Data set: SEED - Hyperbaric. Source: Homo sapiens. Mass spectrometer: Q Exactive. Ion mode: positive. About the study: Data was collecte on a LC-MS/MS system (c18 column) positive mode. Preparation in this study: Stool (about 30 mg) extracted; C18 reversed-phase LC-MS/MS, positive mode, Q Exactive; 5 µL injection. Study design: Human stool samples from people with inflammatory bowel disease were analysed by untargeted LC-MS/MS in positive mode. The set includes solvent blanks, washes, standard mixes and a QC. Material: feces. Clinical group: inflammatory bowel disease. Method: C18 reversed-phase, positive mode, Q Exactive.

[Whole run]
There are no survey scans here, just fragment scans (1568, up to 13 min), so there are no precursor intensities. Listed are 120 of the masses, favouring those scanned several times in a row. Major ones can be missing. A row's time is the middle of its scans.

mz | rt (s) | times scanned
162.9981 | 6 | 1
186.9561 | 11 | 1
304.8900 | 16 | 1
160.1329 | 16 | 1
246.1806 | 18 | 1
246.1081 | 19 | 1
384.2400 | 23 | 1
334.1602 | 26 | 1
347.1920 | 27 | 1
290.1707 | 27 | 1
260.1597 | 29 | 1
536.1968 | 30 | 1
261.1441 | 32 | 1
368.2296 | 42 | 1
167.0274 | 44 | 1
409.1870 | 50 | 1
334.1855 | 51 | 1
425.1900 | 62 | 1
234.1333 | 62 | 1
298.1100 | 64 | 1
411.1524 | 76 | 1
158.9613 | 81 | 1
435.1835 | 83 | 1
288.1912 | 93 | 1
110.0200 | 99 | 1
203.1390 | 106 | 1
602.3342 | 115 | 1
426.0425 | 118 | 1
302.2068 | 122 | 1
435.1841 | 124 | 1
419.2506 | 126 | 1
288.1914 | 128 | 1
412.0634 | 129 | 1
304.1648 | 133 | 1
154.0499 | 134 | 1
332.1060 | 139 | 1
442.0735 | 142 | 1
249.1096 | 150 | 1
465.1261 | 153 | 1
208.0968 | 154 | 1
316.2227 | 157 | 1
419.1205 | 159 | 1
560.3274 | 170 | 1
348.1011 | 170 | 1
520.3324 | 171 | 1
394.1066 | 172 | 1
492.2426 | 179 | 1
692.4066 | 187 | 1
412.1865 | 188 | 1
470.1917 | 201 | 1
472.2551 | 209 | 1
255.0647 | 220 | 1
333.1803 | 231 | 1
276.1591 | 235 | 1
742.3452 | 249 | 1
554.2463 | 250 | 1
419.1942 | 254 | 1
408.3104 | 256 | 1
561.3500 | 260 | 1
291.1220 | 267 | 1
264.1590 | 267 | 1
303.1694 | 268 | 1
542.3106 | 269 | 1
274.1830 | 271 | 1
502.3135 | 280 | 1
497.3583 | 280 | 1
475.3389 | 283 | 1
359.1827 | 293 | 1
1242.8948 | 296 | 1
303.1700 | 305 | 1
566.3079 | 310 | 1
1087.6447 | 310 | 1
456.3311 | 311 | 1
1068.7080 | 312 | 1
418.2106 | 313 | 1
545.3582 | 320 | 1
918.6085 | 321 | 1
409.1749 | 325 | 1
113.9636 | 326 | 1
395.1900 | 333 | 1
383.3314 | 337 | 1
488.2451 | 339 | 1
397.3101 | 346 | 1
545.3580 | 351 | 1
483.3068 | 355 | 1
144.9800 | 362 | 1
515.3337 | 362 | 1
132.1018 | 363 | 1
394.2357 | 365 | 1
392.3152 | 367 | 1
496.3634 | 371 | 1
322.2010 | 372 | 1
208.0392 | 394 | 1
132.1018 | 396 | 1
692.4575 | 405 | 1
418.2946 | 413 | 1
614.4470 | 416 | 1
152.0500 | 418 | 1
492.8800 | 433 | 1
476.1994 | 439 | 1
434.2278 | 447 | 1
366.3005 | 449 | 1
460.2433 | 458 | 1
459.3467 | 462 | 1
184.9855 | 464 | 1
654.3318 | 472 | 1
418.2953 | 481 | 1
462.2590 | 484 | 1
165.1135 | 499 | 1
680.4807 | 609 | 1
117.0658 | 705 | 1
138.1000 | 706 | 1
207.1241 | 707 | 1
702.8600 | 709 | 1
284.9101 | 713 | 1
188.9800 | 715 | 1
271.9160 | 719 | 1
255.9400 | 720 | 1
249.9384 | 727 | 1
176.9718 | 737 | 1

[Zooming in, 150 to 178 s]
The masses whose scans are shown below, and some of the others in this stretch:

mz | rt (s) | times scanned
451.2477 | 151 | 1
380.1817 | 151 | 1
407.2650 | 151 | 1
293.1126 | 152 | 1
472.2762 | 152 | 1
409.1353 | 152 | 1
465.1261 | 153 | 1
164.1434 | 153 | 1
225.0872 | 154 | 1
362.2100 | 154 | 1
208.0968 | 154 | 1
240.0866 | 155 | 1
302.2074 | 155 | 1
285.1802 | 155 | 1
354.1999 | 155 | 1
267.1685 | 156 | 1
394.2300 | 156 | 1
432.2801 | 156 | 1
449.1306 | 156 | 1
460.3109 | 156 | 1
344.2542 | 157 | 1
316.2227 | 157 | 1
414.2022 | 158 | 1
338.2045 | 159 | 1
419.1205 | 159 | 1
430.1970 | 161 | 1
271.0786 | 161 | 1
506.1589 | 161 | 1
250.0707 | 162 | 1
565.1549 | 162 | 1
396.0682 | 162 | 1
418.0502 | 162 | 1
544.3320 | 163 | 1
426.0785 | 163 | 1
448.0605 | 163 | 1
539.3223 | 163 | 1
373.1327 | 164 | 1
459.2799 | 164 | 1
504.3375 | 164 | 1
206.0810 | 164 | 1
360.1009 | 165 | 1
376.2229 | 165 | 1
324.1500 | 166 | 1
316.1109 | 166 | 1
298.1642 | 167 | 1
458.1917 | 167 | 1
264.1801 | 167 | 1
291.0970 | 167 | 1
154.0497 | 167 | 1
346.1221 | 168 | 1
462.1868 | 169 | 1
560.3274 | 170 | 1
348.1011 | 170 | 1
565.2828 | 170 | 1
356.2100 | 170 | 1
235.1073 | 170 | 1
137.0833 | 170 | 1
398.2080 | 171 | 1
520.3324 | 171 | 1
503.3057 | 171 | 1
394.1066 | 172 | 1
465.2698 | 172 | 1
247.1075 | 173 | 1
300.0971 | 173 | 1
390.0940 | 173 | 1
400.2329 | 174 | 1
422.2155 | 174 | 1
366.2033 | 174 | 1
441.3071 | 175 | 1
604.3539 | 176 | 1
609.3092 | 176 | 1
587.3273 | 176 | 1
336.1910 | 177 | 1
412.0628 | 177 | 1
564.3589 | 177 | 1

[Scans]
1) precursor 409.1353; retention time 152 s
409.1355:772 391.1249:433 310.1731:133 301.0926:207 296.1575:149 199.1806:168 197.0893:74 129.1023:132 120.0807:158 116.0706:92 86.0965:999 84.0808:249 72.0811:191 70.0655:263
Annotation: Precursor loses H2O to 391.1249. Formula candidates: C17H21N4O8+, score 0.77. Top candidate: [M+H]+ of C17H20N4O8. Under C17H21N4O8+: peaks explained: 391.1249 C17H19N4O7+, 129.1023 C6H13N2O+, 120.0807 C8H10N+, 116.0706 C5H10NO2+, 86.0965 C5H12N+, 84.0808 C5H10N+, 72.0811 C4H10N+, 70.0655 C4H8N+. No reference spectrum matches.

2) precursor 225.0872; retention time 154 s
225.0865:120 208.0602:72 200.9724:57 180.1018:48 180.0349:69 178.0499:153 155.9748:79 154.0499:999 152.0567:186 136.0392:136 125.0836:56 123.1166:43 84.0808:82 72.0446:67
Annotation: Ion formula C10H13N2O4+; adduct and structure open. Class: Benzene and substituted derivatives.
Peaks:
m/z 72.0446 C3H6NO+
m/z 84.0808 C5H10N+
m/z 136.0392 C7H6NO2+ (loss of C3H7NO2)
m/z 154.0499 C7H8NO3+ (loss of C3H5NO)
m/z 178.0499 C9H8NO3+ (loss of CH5NO)
m/z 208.0602 C10H10NO4+ (loss of NH3)
m/z 225.0865 C10H13N2O4+ (precursor)

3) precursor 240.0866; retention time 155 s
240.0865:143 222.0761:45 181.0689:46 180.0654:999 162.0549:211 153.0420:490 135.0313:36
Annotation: C11H14NO5+; most likely C11H13NO5 as [M+H]+. No structure assigned.
Possible structures for C11H13NO5 [M+H]+ (probability):
COC(=O)C(C)Nc1cc(C(=O)O)ccc1O (in silico) 0.20
something else 0.80
Peaks:
m/z 153.0420 C7H7NO3+•
m/z 162.0549 C9H8NO2+ (loss of C2H6O3)
m/z 180.0654 C9H10NO3+ (loss of C2H4O2)
m/z 222.0761 C11H12NO4+ (loss of H2O)
m/z 240.0865 C11H14NO5+ (precursor)

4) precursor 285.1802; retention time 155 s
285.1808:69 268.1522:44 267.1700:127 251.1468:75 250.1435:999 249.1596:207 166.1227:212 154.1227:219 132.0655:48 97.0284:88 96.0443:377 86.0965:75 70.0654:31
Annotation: C14H25N2O4+; most likely C14H24N2O4 as [M+H]+. No structure assigned.
Peaks:
m/z 86.0965 C5H12N+
m/z 96.0443 C5H6NO+
m/z 97.0284 C5H5O2+
m/z 132.0655 C5H10NO3+
m/z 154.1227 C9H16NO+
m/z 166.1227 C10H16NO+
m/z 249.1596 C14H21N2O2+ (loss of 2 H2O)
m/z 250.1435 C14H20NO3+ (loss of H2O + NH3)
m/z 267.1700 C14H23N2O3+ (loss of H2O)
m/z 285.1808 C14H25N2O4+ (precursor)

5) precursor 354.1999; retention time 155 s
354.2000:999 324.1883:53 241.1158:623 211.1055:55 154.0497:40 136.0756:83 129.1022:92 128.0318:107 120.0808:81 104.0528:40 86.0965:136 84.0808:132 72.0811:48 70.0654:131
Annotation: C15H29N3NaO5+; most likely C15H29N3O5 as [M+Na]+. No structure assigned.
Peaks:
m/z 70.0654 C4H8N+
m/z 72.0811 C4H10N+
m/z 84.0808 C5H10N+
m/z 86.0965 C5H12N+
m/z 120.0808 C8H10N+
m/z 128.0318 C3H7NNaO3+
m/z 129.1022 C6H13N2O+
m/z 136.0756 C8H10NO+
m/z 154.0497 C7H8NO3+
m/z 211.1055 C8H16N2NaO3+
m/z 241.1158 C9H18N2NaO4+
m/z 324.1883 C14H27N3NaO4+ (loss of CH2O)
m/z 354.2000 C15H29N3NaO5+ (precursor)

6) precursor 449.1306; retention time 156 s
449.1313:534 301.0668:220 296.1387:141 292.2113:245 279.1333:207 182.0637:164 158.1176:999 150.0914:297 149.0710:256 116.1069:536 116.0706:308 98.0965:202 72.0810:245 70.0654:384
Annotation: Low-mass fragments fit 158.1176 C8H16NO2+, 150.0914 C9H12NO+, 116.1069 C6H14NO+, 116.0706 C5H10NO2+, 98.0965 C6H12N+, 72.0810 C4H10N+, 70.0654 C4H8N+. Formula candidates: C20H25N4O4S2+, score 0.48; C19H21N4O9+, score 0.13. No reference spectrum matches.

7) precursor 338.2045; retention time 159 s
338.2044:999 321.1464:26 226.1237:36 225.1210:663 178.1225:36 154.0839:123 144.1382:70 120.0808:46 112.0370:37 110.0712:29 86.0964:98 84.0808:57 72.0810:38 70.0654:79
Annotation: C15H29N3NaO4+; most likely C15H29N3O4 as [M+Na]+. No structure assigned.
Peaks:
m/z 70.0654 C4H8N+
m/z 72.0810 C4H10N+
m/z 84.0808 C5H10N+
m/z 86.0964 C5H12N+
m/z 110.0712 C5H8N3+
m/z 112.0370 C3H7NNaO2+
m/z 120.0808 C8H10N+
m/z 144.1382 C8H18NO+
m/z 154.0839 C6H13NNaO2+
m/z 178.1225 C11H16NO+
m/z 225.1210 C9H18N2NaO3+
m/z 338.2044 C15H29N3NaO4+ (precursor)

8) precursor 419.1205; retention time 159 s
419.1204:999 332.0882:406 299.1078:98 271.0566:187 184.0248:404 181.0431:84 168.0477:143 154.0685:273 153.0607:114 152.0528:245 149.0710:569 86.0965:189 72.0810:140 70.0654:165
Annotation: Formula candidates: C19H23N4O3S2+, score 0.64. Top candidate: [M+H]+ of C19H22N4O3S2. Under C19H23N4O3S2+: assigned ions: 332.0882 C16H18N3OS2+, 271.0566 C11H15N2O2S2+, 184.0248 C8H10NS2+, 181.0431 C8H9N2OS+, 168.0477 C8H10NOS+, 154.0685 C8H12NS+, 152.0528 C8H10NS+, 149.0710 C8H9N2O+, 86.0965 C5H12N+, 72.0810 C4H10N+, 70.0654 C4H8N+. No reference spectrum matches.

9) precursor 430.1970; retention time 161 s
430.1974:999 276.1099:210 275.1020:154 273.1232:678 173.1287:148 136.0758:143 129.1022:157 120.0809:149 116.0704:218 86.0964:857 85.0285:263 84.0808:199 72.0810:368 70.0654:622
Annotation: Best ion formula, uncertain: C22H28N3O6+.
Peaks:
m/z 70.0654 C4H8N+
m/z 72.0810 C4H10N+
m/z 84.0808 C5H10N+
m/z 85.0285 C4H5O2+
m/z 86.0964 C5H12N+
m/z 116.0704 C5H10NO2+
m/z 120.0809 C8H10N+
m/z 129.1022 C6H13N2O+
m/z 136.0758 C8H10NO+
m/z 173.1287 C8H17N2O2+
m/z 273.1232 C15H17N2O3+
m/z 275.1020 C14H15N2O4+
m/z 276.1099 C14H16N2O4+•
m/z 430.1974 C22H28N3O6+ (precursor)

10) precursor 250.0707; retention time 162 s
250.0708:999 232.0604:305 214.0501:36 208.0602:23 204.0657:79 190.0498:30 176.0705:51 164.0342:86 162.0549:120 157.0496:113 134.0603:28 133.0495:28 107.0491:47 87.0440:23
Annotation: C12H12NO5+; most likely C12H11NO5 as [M+H]+. No structure assigned.
Peaks:
m/z 87.0440 C4H7O2+
m/z 107.0491 C7H7O+
m/z 134.0603 C8H8NO+
m/z 157.0496 C7H9O4+ (loss of C5H3NO)
m/z 162.0549 C9H8NO2+ (loss of C3H4O3)
m/z 164.0342 C8H6NO3+ (loss of C4H6O2)
m/z 176.0705 C10H10NO2+ (loss of C2H2O3)
m/z 190.0498 C10H8NO3+ (loss of C2H4O2)
m/z 204.0657 C11H10NO3+ (loss of CH2O2)
m/z 208.0602 C10H10NO4+ (loss of C2H2O)
m/z 214.0501 C12H8NO3+ (loss of 2 H2O)
m/z 232.0604 C12H10NO4+ (loss of H2O)
m/z 250.0708 C12H12NO5+ (precursor)

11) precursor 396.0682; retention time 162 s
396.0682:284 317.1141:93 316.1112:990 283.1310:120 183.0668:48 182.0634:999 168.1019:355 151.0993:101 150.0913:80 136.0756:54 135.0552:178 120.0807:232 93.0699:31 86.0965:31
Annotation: C16H18N3O5S2+; most likely C16H17N3O5S2 as [M+H]+. No structure assigned.
Possible structures for C16H17N3O5S2 [M+H]+ (probability):
COc1c(C)cnc(CSc2nc3ccc(OS(=O)(=O)O)cc3[nH]2)c1C (in silico) 0.22
something else 0.78
Peaks:
m/z 120.0807 C8H10N+
m/z 135.0552 C7H7N2O+
m/z 136.0756 C8H10NO+
m/z 150.0913 C9H12NO+
m/z 151.0993 C9H13NO+•
m/z 168.1019 C9H14NO2+
m/z 182.0634 C9H12NOS+
m/z 283.1310 C16H17N3O2+•
m/z 316.1112 C16H18N3O2S+ (loss of SO3)
m/z 396.0682 C16H18N3O5S2+ (precursor)

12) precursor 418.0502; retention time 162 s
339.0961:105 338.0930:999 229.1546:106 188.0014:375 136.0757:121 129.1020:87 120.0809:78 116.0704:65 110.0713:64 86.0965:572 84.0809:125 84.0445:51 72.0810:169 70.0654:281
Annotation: Appears at about the same time as scan 11, and the two masses fit one molecule, C16H17N3O5S2, as [M+H]+ there and [M+Na]+ here. That would make the ion C16H17N3NaO5S2+.
Peaks:
m/z 70.0654 C4H8N+
m/z 72.0810 C4H10N+
m/z 84.0445 C4H6NO+
m/z 84.0809 C5H10N+
m/z 86.0965 C5H12N+
m/z 110.0713 C5H8N3+
m/z 116.0704 C5H10NO2+
m/z 120.0809 C8H10N+
m/z 129.1020 C6H13N2O+
m/z 136.0757 C8H10NO+
m/z 188.0014 C6H6NO4S+
m/z 338.0930 C16H17N3NaO2S+ (loss of SO3)

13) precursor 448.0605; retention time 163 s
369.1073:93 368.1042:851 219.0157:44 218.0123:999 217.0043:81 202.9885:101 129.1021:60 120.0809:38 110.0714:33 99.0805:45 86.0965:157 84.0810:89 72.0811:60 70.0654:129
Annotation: C17H19N3NaO6S2+; most likely C17H19N3O6S2 as [M+Na]+. No structure assigned.
Peaks:
m/z 70.0654 C4H8N+
m/z 72.0811 C4H10N+
m/z 84.0810 C5H10N+
m/z 86.0965 C5H12N+
m/z 99.0805 C6H11O+
m/z 129.1021 C6H13N2O+
m/z 202.9885 C7H4N2NaO2S+
m/z 217.0043 C8H6N2NaO2S+
m/z 218.0123 C7H8NO5S+
m/z 368.1042 C17H19N3NaO3S+ (loss of SO3)

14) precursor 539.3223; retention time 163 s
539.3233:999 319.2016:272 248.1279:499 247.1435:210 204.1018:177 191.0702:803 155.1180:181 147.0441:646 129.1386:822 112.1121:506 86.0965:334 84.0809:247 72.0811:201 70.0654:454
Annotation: C30H43N4O5+; most likely C30H42N4O5 as [M+H]+. No structure assigned.
Peaks:
m/z 70.0654 C4H8N+
m/z 72.0811 C4H10N+
m/z 84.0809 C5H10N+
m/z 86.0965 C5H12N+
m/z 112.1121 C7H14N+
m/z 129.1386 C7H17N2+
m/z 147.0441 C9H7O2+
m/z 155.1180 C8H15N2O+
m/z 191.0702 C11H11O3+
m/z 204.1018 C12H14NO2+
m/z 247.1435 C14H19N2O2+
m/z 248.1279 C14H18NO3+
m/z 319.2016 C18H27N2O3+
m/z 539.3233 C30H43N4O5+ (precursor)

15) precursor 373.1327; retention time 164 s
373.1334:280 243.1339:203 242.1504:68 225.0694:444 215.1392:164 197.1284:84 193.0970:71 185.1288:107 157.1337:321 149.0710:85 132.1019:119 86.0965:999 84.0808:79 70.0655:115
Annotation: Formula candidates: C17H23ClFN2O4+, score 0.87. Under C17H23ClFN2O4+: assigned product ions: 243.1339 C11H19N2O4+, 225.0694 C9H15ClFO3+, 215.1392 C10H19N2O3+, 197.1284 C10H17N2O2+, 193.0970 C10H13N2O2+, 185.1288 C9H17N2O2+, 157.1337 C8H17N2O+, 149.0710 C8H9N2O+, 132.1019 C6H14NO2+, 86.0965 C5H12N+, 84.0808 C5H10N+, 70.0655 C4H8N+. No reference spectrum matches.

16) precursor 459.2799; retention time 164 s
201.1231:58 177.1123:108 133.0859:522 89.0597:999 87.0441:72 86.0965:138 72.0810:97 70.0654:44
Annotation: Low-mass fragments fit 133.0859 C6H13O3+, 89.0597 C4H9O2+, 87.0441 C4H7O2+, 86.0965 C5H12N+, 72.0810 C4H10N+. No formula scored well. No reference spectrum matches.

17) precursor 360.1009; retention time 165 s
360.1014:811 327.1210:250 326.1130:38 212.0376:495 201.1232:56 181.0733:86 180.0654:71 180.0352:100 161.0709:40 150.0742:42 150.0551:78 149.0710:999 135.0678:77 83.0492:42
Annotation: C17H17N3O4S, seen as [M+H]+. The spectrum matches Omeprazole sulfide 5-carboxylic acid, COc1ccc2[nH]c(SCc3ncc(C(=O)O)c(OC)c3C)nc2c1 (MSI level 2). Stereochemistry is not determined.
Peaks:
m/z 149.0710 C8H9N2O+ (*c1nc2cc(OC)ccc2[nH]1)
m/z 150.0551 C8H8NO2+
m/z 161.0709 C9H9N2O+
m/z 180.0654 C9H10NO3+ (*Cc1ncc(C(=O)O)c(OC)c1C)
m/z 212.0376 C9H10NO3S+ (*SCc1ncc(C(=O)O)c(OC)c1C)
m/z 326.1130 C17H16N3O4+ (loss of H2S)
m/z 327.1210 C17H17N3O4+•
m/z 360.1014 C17H18N3O4S+ (precursor)

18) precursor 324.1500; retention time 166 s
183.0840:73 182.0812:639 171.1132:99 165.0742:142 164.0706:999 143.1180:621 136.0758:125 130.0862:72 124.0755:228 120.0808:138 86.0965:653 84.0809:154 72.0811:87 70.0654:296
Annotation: Low-mass fragments fit 171.1132 C8H15N2O2+, 143.1180 C7H15N2O+, 124.0755 C7H10NO+, 120.0808 C8H10N+, 86.0965 C5H12N+, 84.0809 C5H10N+, 72.0811 C4H10N+, 70.0654 C4H8N+. No formula scored well. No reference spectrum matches.

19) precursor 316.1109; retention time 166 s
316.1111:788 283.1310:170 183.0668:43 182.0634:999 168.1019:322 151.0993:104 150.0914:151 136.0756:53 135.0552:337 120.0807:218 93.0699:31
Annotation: Ion formula C16H18N3O2S+; adduct and structure open.
Peaks:
m/z 120.0807 C8H10N+
m/z 135.0552 C7H7N2O+
m/z 136.0756 C8H10NO+
m/z 150.0914 C9H12NO+
m/z 151.0993 C9H13NO+•
m/z 168.1019 C9H14NO2+
m/z 182.0634 C9H12NOS+
m/z 283.1310 C16H17N3O2+•
m/z 316.1111 C16H18N3O2S+ (precursor)

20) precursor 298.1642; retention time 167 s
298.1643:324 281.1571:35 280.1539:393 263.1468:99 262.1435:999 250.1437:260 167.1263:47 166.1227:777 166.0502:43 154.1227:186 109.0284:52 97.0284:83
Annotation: Ion formula C15H24NO5+; adduct and structure open.
Peaks:
m/z 97.0284 C5H5O2+
m/z 109.0284 C6H5O2+
m/z 154.1227 C9H16NO+
m/z 166.0502 C8H8NO3+
m/z 166.1227 C10H16NO+
m/z 250.1437 C14H20NO3+ (loss of CH4O2)
m/z 262.1435 C15H20NO3+ (loss of 2 H2O)
m/z 280.1539 C15H22NO4+ (loss of H2O)
m/z 298.1643 C15H24NO5+ (precursor)

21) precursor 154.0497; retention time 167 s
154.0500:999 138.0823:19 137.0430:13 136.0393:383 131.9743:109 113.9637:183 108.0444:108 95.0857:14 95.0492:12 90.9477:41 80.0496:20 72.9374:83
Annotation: C7H8NO3+; most likely C7H7NO3 as [M+H]+. No structure assigned.
Possible structures for C7H7NO3 [M+H]+ (probability):
5-Aminosalicylic acid, Nc1ccc(O)c(C(=O)O)c1 0.21
Iso-maleimycin, O=C1NC(=O)C2=C1CC(O)C2 0.06
2-Amino-5-hydroxybenzoic acid, Nc1ccc(O)cc1C(=O)O 0.06
3-Hydroxyanthranilic acid, Nc1c(O)cccc1C(=O)O 0.06
something else 0.61
Peaks:
m/z 80.0496 C5H6N+ (loss of C2H2O3)
m/z 108.0444 C6H6NO+ (loss of CH2O2)
m/z 136.0393 C7H6NO2+ (loss of H2O)
m/z 154.0500 C7H8NO3+ (precursor)

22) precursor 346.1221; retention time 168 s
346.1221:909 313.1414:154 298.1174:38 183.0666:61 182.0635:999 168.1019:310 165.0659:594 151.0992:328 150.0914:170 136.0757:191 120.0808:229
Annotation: C17H20N3O3S+; most likely C17H19N3O3S as [M+H]+. No structure assigned. Class: Benzimidazoles.
Possible structures for C17H19N3O3S [M+H]+ (probability):
COc1cc2[nH]c(SCc3ncc(C)c(OC)c3C)nc2cc1O (in silico) 0.08
COc1ccc2c(c1)N=C(SCc1ncc(C)c(OC)c1C)[NH+]2[O-] 0.06
COc1ccc2nc(SCc3ncc(C)c(OC)c3C)[nH]c2c1O (in silico) 0.03
something else 0.83
Peaks:
m/z 120.0808 C8H10N+
m/z 136.0757 C8H10NO+
m/z 150.0914 C9H12NO+
m/z 151.0992 C9H13NO+•
m/z 165.0659 C8H9N2O2+
m/z 168.1019 C9H14NO2+
m/z 182.0635 C9H12NOS+
m/z 313.1414 C17H19N3O3+•
m/z 346.1221 C17H20N3O3S+ (precursor)

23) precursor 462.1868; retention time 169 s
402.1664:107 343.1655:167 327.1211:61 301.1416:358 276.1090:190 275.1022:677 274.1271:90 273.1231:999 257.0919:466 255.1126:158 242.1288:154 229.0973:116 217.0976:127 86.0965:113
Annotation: Precursor loses C2H4O2 to 402.1664. Low-mass fragments fit 86.0965 C5H12N+. No formula scored well. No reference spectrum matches.

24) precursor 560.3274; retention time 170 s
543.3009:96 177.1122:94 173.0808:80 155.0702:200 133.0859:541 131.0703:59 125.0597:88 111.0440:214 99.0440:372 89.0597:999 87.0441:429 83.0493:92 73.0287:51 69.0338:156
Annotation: C24H50NO13+; most likely C24H46O13 as [M+NH4]+. No structure assigned.
Peaks:
m/z 69.0338 C4H5O+
m/z 73.0287 C3H5O2+
m/z 83.0493 C5H7O+
m/z 87.0441 C4H7O2+
m/z 89.0597 C4H9O2+
m/z 99.0440 C5H7O2+
m/z 111.0440 C6H7O2+
m/z 125.0597 C7H9O2+
m/z 131.0703 C6H11O3+
m/z 133.0859 C6H13O3+
m/z 155.0702 C8H11O3+
m/z 173.0808 C8H13O4+
m/z 177.1122 C8H17O4+
m/z 543.3009 C24H47O13+ (loss of NH3)

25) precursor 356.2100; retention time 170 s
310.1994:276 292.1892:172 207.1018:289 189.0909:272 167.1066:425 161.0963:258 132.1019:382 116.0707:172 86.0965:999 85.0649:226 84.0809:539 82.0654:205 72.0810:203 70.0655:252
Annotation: Low-mass fragments fit 132.1019 C6H14NO2+, 116.0707 C5H10NO2+, 86.0965 C5H12N+, 85.0649 C5H9O+, 84.0809 C5H10N+, 82.0654 C5H8N+, 72.0810 C4H10N+, 70.0655 C4H8N+. Formula candidates: C15H34NO6S+, score 0.19. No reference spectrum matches.

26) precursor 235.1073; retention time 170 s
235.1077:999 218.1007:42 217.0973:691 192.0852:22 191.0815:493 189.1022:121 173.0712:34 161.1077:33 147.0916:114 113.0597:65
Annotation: Ion formula C12H15N2O3+; adduct and structure open.
Peaks:
m/z 113.0597 C6H9O2+
m/z 147.0916 C9H11N2+ (loss of C3H4O3)
m/z 161.1077 C10H13N2+ (loss of C2H2O3)
m/z 173.0712 C10H9N2O+ (loss of C2H6O2)
m/z 189.1022 C11H13N2O+ (loss of CH2O2)
m/z 191.0815 C10H11N2O2+ (loss of C2H4O)
m/z 217.0973 C12H13N2O2+ (loss of H2O)
m/z 235.1077 C12H15N2O3+ (precursor)

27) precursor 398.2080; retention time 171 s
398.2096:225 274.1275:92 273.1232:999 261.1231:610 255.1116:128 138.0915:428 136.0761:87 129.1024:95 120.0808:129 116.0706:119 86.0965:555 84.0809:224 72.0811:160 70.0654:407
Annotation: Low-mass fragments fit 138.0915 C8H12NO+, 136.0761 C8H10NO+, 129.1024 C6H13N2O+, 120.0808 C8H10N+, 116.0706 C5H10NO2+, 86.0965 C5H12N+, 84.0809 C5H10N+, 72.0811 C4H10N+, 70.0654 C4H8N+. Formula candidates: C22H28N3O4+, score 0.16. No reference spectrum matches.

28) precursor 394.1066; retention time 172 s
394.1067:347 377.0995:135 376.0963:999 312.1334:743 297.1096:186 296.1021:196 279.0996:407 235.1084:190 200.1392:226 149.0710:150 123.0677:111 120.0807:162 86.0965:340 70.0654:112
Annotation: Precursor loses H2O to 376.0963. Formula candidates: C17H20N3O6S+, score 0.88. Top candidate: [M+H]+ of C17H19N3O6S. Under C17H20N3O6S+: assigned product ions: 376.0963 C17H18N3O5S+, 312.1334 C17H18N3O3+, 296.1021 C16H14N3O3+, 235.1084 C12H15N2O3+, 149.0710 C8H9N2O+, 120.0807 C8H10N+, 86.0965 C5H12N+, 70.0654 C4H8N+. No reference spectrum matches.

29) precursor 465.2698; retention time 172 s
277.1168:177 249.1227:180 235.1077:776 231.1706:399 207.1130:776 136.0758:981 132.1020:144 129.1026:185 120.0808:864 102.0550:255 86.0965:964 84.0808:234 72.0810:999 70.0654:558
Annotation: C23H37N4O6+; most likely C23H36N4O6 as [M+H]+. No structure assigned.
Peaks:
m/z 70.0654 C4H8N+
m/z 72.0810 C4H10N+
m/z 84.0808 C5H10N+
m/z 86.0965 C5H12N+
m/z 102.0550 C4H8NO2+
m/z 120.0808 C8H10N+
m/z 129.1026 C6H13N2O+
m/z 132.1020 C6H14NO2+
m/z 136.0758 C8H10NO+
m/z 207.1130 C11H15N2O2+
m/z 231.1706 C11H23N2O3+
m/z 235.1077 C12H15N2O3+
m/z 249.1227 C13H17N2O3+

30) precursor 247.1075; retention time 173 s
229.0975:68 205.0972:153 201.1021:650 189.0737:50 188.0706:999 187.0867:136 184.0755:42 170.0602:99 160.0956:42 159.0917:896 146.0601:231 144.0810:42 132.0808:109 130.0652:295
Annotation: [M+H]+, C13H14N2O3, CC(O)=NC(Cc1c[nH]c2ccccc12)C(=O)O, N-Acetyltryptophan [level 2].
Peaks:
m/z 130.0652 C9H8N+ indolylmethyl (quinolinium)
m/z 132.0808 C9H10N+ (*Cc1c[nH]c2ccccc12)
m/z 144.0810 C10H10N+
m/z 146.0601 C9H8NO+
m/z 159.0917 C10H11N2+ tryptophan immonium
m/z 170.0602 C11H8NO+ (loss of C2H7NO2)
m/z 184.0755 C12H10NO+ (loss of CH5NO2)
m/z 187.0867 C11H11N2O+ (loss of C2H4O2)
m/z 188.0706 C11H10NO2+ (*C(Cc1c[nH]c2ccccc12)C(=O)O)
m/z 201.1021 C12H13N2O+ (loss of CH2O2)
m/z 205.0972 C11H13N2O2+ (loss of C2H2O)
m/z 229.0975 C13H13N2O2+ (loss of H2O)

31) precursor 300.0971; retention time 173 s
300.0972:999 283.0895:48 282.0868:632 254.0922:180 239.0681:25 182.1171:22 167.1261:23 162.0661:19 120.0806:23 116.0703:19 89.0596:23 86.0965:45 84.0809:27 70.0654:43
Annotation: Best ion formula, uncertain: C15H14N3O4+.
Peaks:
m/z 70.0654 C4H8N+
m/z 254.0922 C14H12N3O2+ (loss of CH2O2)
m/z 282.0868 C15H12N3O3+ (loss of H2O)
m/z 300.0972 C15H14N3O4+ (precursor)

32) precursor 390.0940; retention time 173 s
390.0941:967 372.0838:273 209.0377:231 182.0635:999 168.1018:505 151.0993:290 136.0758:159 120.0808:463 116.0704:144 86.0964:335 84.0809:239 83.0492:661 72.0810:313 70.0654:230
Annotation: Best ion formula, uncertain: C18H20N3O3S2+.
Peaks:
m/z 70.0654 C4H8N+
m/z 72.0810 C4H10N+
m/z 83.0492 C5H7O+
m/z 84.0809 C5H10N+
m/z 86.0964 C5H12N+
m/z 116.0704 C5H10NO2+
m/z 120.0808 C8H10N+
m/z 136.0758 C8H10NO+
m/z 151.0993 C9H13NO+•
m/z 168.1018 C9H14NO2+
m/z 182.0635 C9H12NOS+
m/z 372.0838 C18H18N3O2S2+ (loss of H2O)
m/z 390.0941 C18H20N3O3S2+ (precursor)

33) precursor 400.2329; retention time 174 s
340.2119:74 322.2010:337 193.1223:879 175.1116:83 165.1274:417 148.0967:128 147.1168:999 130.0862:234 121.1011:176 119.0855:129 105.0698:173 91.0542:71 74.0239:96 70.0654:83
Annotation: C20H34NO7+; most likely C20H33NO7 as [M+H]+. No structure assigned.
Peaks:
m/z 70.0654 C4H8N+
m/z 74.0239 C2H4NO2+
m/z 91.0542 C7H7+
m/z 105.0698 C8H9+
m/z 119.0855 C9H11+
m/z 121.1011 C9H13+
m/z 130.0862 C6H12NO2+
m/z 147.1168 C11H15+
m/z 148.0967 C6H14NO3+
m/z 165.1274 C11H17O+
m/z 175.1116 C12H15O+
m/z 193.1223 C12H17O2+
m/z 322.2010 C18H28NO4+ (loss of C2H6O3)
m/z 340.2119 C18H30NO5+ (loss of C2H4O2)

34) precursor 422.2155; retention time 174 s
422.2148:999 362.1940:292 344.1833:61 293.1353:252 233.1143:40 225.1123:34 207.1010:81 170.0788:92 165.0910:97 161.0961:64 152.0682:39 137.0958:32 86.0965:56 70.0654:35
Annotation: Elutes with scan 33, and the two masses fit one molecule, C20H33NO7, as [M+H]+ there and [M+Na]+ here. So this ion is probably C20H33NNaO7+.
Peaks:
m/z 70.0654 C4H8N+
m/z 86.0965 C5H12N+
m/z 137.0958 C9H13O+
m/z 152.0682 C6H11NNaO2+
m/z 161.0961 C11H13O+
m/z 165.0910 C10H13O2+
m/z 170.0788 C6H13NNaO3+
m/z 207.1010 C12H15O3+
m/z 225.1123 C12H17O4+
m/z 233.1143 C12H18NaO3+
m/z 293.1353 C14H22NaO5+
m/z 344.1833 C18H27NNaO4+ (loss of C2H6O3)
m/z 362.1940 C18H29NNaO5+ (loss of C2H4O2)
m/z 422.2148 C20H33NNaO7+ (precursor)

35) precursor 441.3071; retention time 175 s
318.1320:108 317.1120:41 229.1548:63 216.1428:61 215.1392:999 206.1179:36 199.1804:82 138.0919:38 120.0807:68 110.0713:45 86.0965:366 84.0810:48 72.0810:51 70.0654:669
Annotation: C22H41N4O5+; most likely C22H40N4O5 as [M+H]+. No structure assigned.
Possible structures for C22H40N4O5 [M+H]+ (probability):
CCC(C)C(NC(=O)C(N)CC(C)C)C(=O)N1CCCC1C(=O)NC(C(=O)O)C(C)C (in silico) 0.04
CC(C)CC(N)C(=O)NC(CC(C)C)C(=O)N1CCCC1C(=O)NC(C(=O)O)C(C)C (in silico) 0.03
CCC(C)C(N)C(=O)NC(C(=O)N1CCCC1C(=O)NC(C(=O)O)C(C)C)C(C)CC (in silico) 0.03
something else 0.90
Peaks:
m/z 70.0654 C4H8N+
m/z 72.0810 C4H10N+
m/z 84.0810 C5H10N+
m/z 86.0965 C5H12N+
m/z 110.0713 C5H8N3+
m/z 120.0807 C8H10N+
m/z 199.1804 C11H23N2O+
m/z 215.1392 C10H19N2O3+
m/z 229.1548 C11H21N2O3+

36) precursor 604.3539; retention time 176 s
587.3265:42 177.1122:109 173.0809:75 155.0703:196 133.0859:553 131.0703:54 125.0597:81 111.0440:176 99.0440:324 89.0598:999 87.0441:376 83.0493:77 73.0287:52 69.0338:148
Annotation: C26H54NO14+; most likely C26H50O14 as [M+NH4]+. No structure assigned.
Peaks:
m/z 69.0338 C4H5O+
m/z 73.0287 C3H5O2+
m/z 83.0493 C5H7O+
m/z 87.0441 C4H7O2+
m/z 89.0598 C4H9O2+
m/z 99.0440 C5H7O2+
m/z 111.0440 C6H7O2+
m/z 125.0597 C7H9O2+
m/z 131.0703 C6H11O3+
m/z 133.0859 C6H13O3+
m/z 155.0703 C8H11O3+
m/z 173.0809 C8H13O4+
m/z 177.1122 C8H17O4+
m/z 587.3265 C26H51O14+ (loss of NH3)

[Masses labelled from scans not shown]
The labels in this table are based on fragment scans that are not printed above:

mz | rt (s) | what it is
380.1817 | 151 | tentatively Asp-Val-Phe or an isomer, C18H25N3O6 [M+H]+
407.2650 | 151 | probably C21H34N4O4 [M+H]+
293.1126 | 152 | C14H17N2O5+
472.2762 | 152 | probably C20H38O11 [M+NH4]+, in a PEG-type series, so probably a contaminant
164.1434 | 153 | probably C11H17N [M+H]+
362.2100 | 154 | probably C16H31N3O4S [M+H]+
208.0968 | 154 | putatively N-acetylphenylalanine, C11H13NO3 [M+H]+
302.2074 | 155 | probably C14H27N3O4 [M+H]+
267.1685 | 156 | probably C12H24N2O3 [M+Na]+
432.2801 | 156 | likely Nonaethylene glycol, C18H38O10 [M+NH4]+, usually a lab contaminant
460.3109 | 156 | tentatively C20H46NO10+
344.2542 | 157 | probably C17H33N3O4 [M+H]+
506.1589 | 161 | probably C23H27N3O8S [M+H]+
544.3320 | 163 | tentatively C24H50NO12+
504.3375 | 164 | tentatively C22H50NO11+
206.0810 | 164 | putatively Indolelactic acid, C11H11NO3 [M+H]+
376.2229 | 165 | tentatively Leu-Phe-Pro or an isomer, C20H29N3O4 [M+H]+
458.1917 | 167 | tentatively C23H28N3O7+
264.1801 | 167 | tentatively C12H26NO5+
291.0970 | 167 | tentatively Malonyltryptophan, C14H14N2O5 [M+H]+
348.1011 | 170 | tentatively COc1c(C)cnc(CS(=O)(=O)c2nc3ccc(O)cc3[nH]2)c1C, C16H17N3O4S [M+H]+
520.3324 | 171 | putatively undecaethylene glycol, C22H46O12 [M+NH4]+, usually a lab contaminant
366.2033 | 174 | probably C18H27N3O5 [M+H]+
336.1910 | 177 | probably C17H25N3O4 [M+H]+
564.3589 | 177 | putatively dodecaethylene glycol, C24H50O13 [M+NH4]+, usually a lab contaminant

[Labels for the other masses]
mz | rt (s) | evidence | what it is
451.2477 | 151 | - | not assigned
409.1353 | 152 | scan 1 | not assigned
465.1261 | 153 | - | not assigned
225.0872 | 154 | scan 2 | C10H13N2O4+
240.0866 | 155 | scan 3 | probably C11H13NO5 [M+H]+
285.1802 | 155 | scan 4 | probably C14H24N2O4 [M+H]+
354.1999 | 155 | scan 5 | probably C15H29N3O5 [M+Na]+
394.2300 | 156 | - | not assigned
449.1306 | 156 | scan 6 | not assigned
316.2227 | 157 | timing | probably [M+H]+ of the molecule that gives 338.2045 (C15H29N3O4)
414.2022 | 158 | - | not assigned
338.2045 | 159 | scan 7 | probably C15H29N3O4 [M+Na]+
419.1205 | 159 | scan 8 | not assigned
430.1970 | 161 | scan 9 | tentatively C22H28N3O6+
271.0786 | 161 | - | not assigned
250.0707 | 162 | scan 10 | probably C12H11NO5 [M+H]+
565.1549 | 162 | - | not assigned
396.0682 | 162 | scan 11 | probably C16H17N3O5S2 [M+H]+
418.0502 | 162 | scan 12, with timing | probably [M+Na]+ of the molecule that gives 396.0682 (C16H17N3O5S2)
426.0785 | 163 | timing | probably [M+H]+ of the molecule that gives 448.0605 (C17H19N3O6S2)
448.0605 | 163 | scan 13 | probably C17H19N3O6S2 [M+Na]+
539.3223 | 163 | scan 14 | probably C30H42N4O5 [M+H]+
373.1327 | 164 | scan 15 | not assigned
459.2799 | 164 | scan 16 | not assigned
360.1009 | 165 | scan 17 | putatively Omeprazole sulfide 5-carboxylic acid, C17H17N3O4S [M+H]+
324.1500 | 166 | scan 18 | not assigned
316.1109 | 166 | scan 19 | C16H18N3O2S+
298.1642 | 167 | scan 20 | C15H24NO5+
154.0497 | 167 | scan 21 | probably C7H7NO3 [M+H]+
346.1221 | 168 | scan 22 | probably C17H19N3O3S [M+H]+
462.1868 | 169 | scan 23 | not assigned
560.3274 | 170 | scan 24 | probably C24H46O13 [M+NH4]+, in a PEG-type series, so probably a contaminant
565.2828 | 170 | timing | probably [M+Na]+ of the molecule that gives 560.3274 (C24H46O13), in a PEG-type series, so probably a contaminant
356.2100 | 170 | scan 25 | not assigned
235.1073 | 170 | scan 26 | C12H15N2O3+
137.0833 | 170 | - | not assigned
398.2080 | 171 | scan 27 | not assigned
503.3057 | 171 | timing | probably [M+H]+ of the molecule that gives 520.3324 (putatively undecaethylene glycol), usually a lab contaminant
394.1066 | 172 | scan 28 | not assigned
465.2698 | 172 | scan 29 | probably C23H36N4O6 [M+H]+
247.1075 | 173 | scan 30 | putatively N-Acetyltryptophan, C13H14N2O3 [M+H]+
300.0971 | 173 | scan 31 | tentatively C15H14N3O4+
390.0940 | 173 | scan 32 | tentatively C18H20N3O3S2+
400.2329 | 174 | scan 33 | probably C20H33NO7 [M+H]+
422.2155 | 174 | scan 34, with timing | probably [M+Na]+ of the molecule that gives 400.2329 (C20H33NO7)
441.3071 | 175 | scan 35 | probably C22H40N4O5 [M+H]+
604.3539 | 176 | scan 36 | probably C26H50O14 [M+NH4]+, in a PEG-type series, so probably a contaminant
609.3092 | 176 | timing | probably [M+Na]+ of the molecule that gives 604.3539 (C26H50O14), in a PEG-type series, so probably a contaminant
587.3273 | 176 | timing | probably [M+H]+ of the molecule that gives 604.3539 (C26H50O14), in a PEG-type series, so probably a contaminant
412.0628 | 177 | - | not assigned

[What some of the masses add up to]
- At 159 s, 2 masses probably come from one molecule, C15H29N3O4: 338.2045 [M+Na]+ and 316.2227 [M+H]+.
- At 162 s, 2 masses probably come from one molecule, C16H17N3O5S2: 396.0682 [M+H]+ and 418.0502 [M+Na]+.
- At 163 s, 2 masses probably come from one molecule, C17H19N3O6S2: 448.0605 [M+Na]+ and 426.0785 [M+H]+.
- At 170 s, 2 masses probably come from one molecule, C24H46O13, in a PEG-type series, so probably a contaminant: 560.3274 [M+NH4]+ and 565.2828 [M+Na]+.
- At 171 s, 2 masses probably come from one molecule, putatively undecaethylene glycol (C22H46O12), usually a lab contaminant: 520.3324 [M+NH4]+ and 503.3057 [M+H]+.
- At 174 s, 2 masses probably come from one molecule, C20H33NO7: 400.2329 [M+H]+ and 422.2155 [M+Na]+.
- At 176 s, 3 masses probably come from one molecule, C26H50O14, in a PEG-type series, so probably a contaminant: 604.3539 [M+NH4]+, 587.3273 [M+H]+ and 609.3092 [M+Na]+.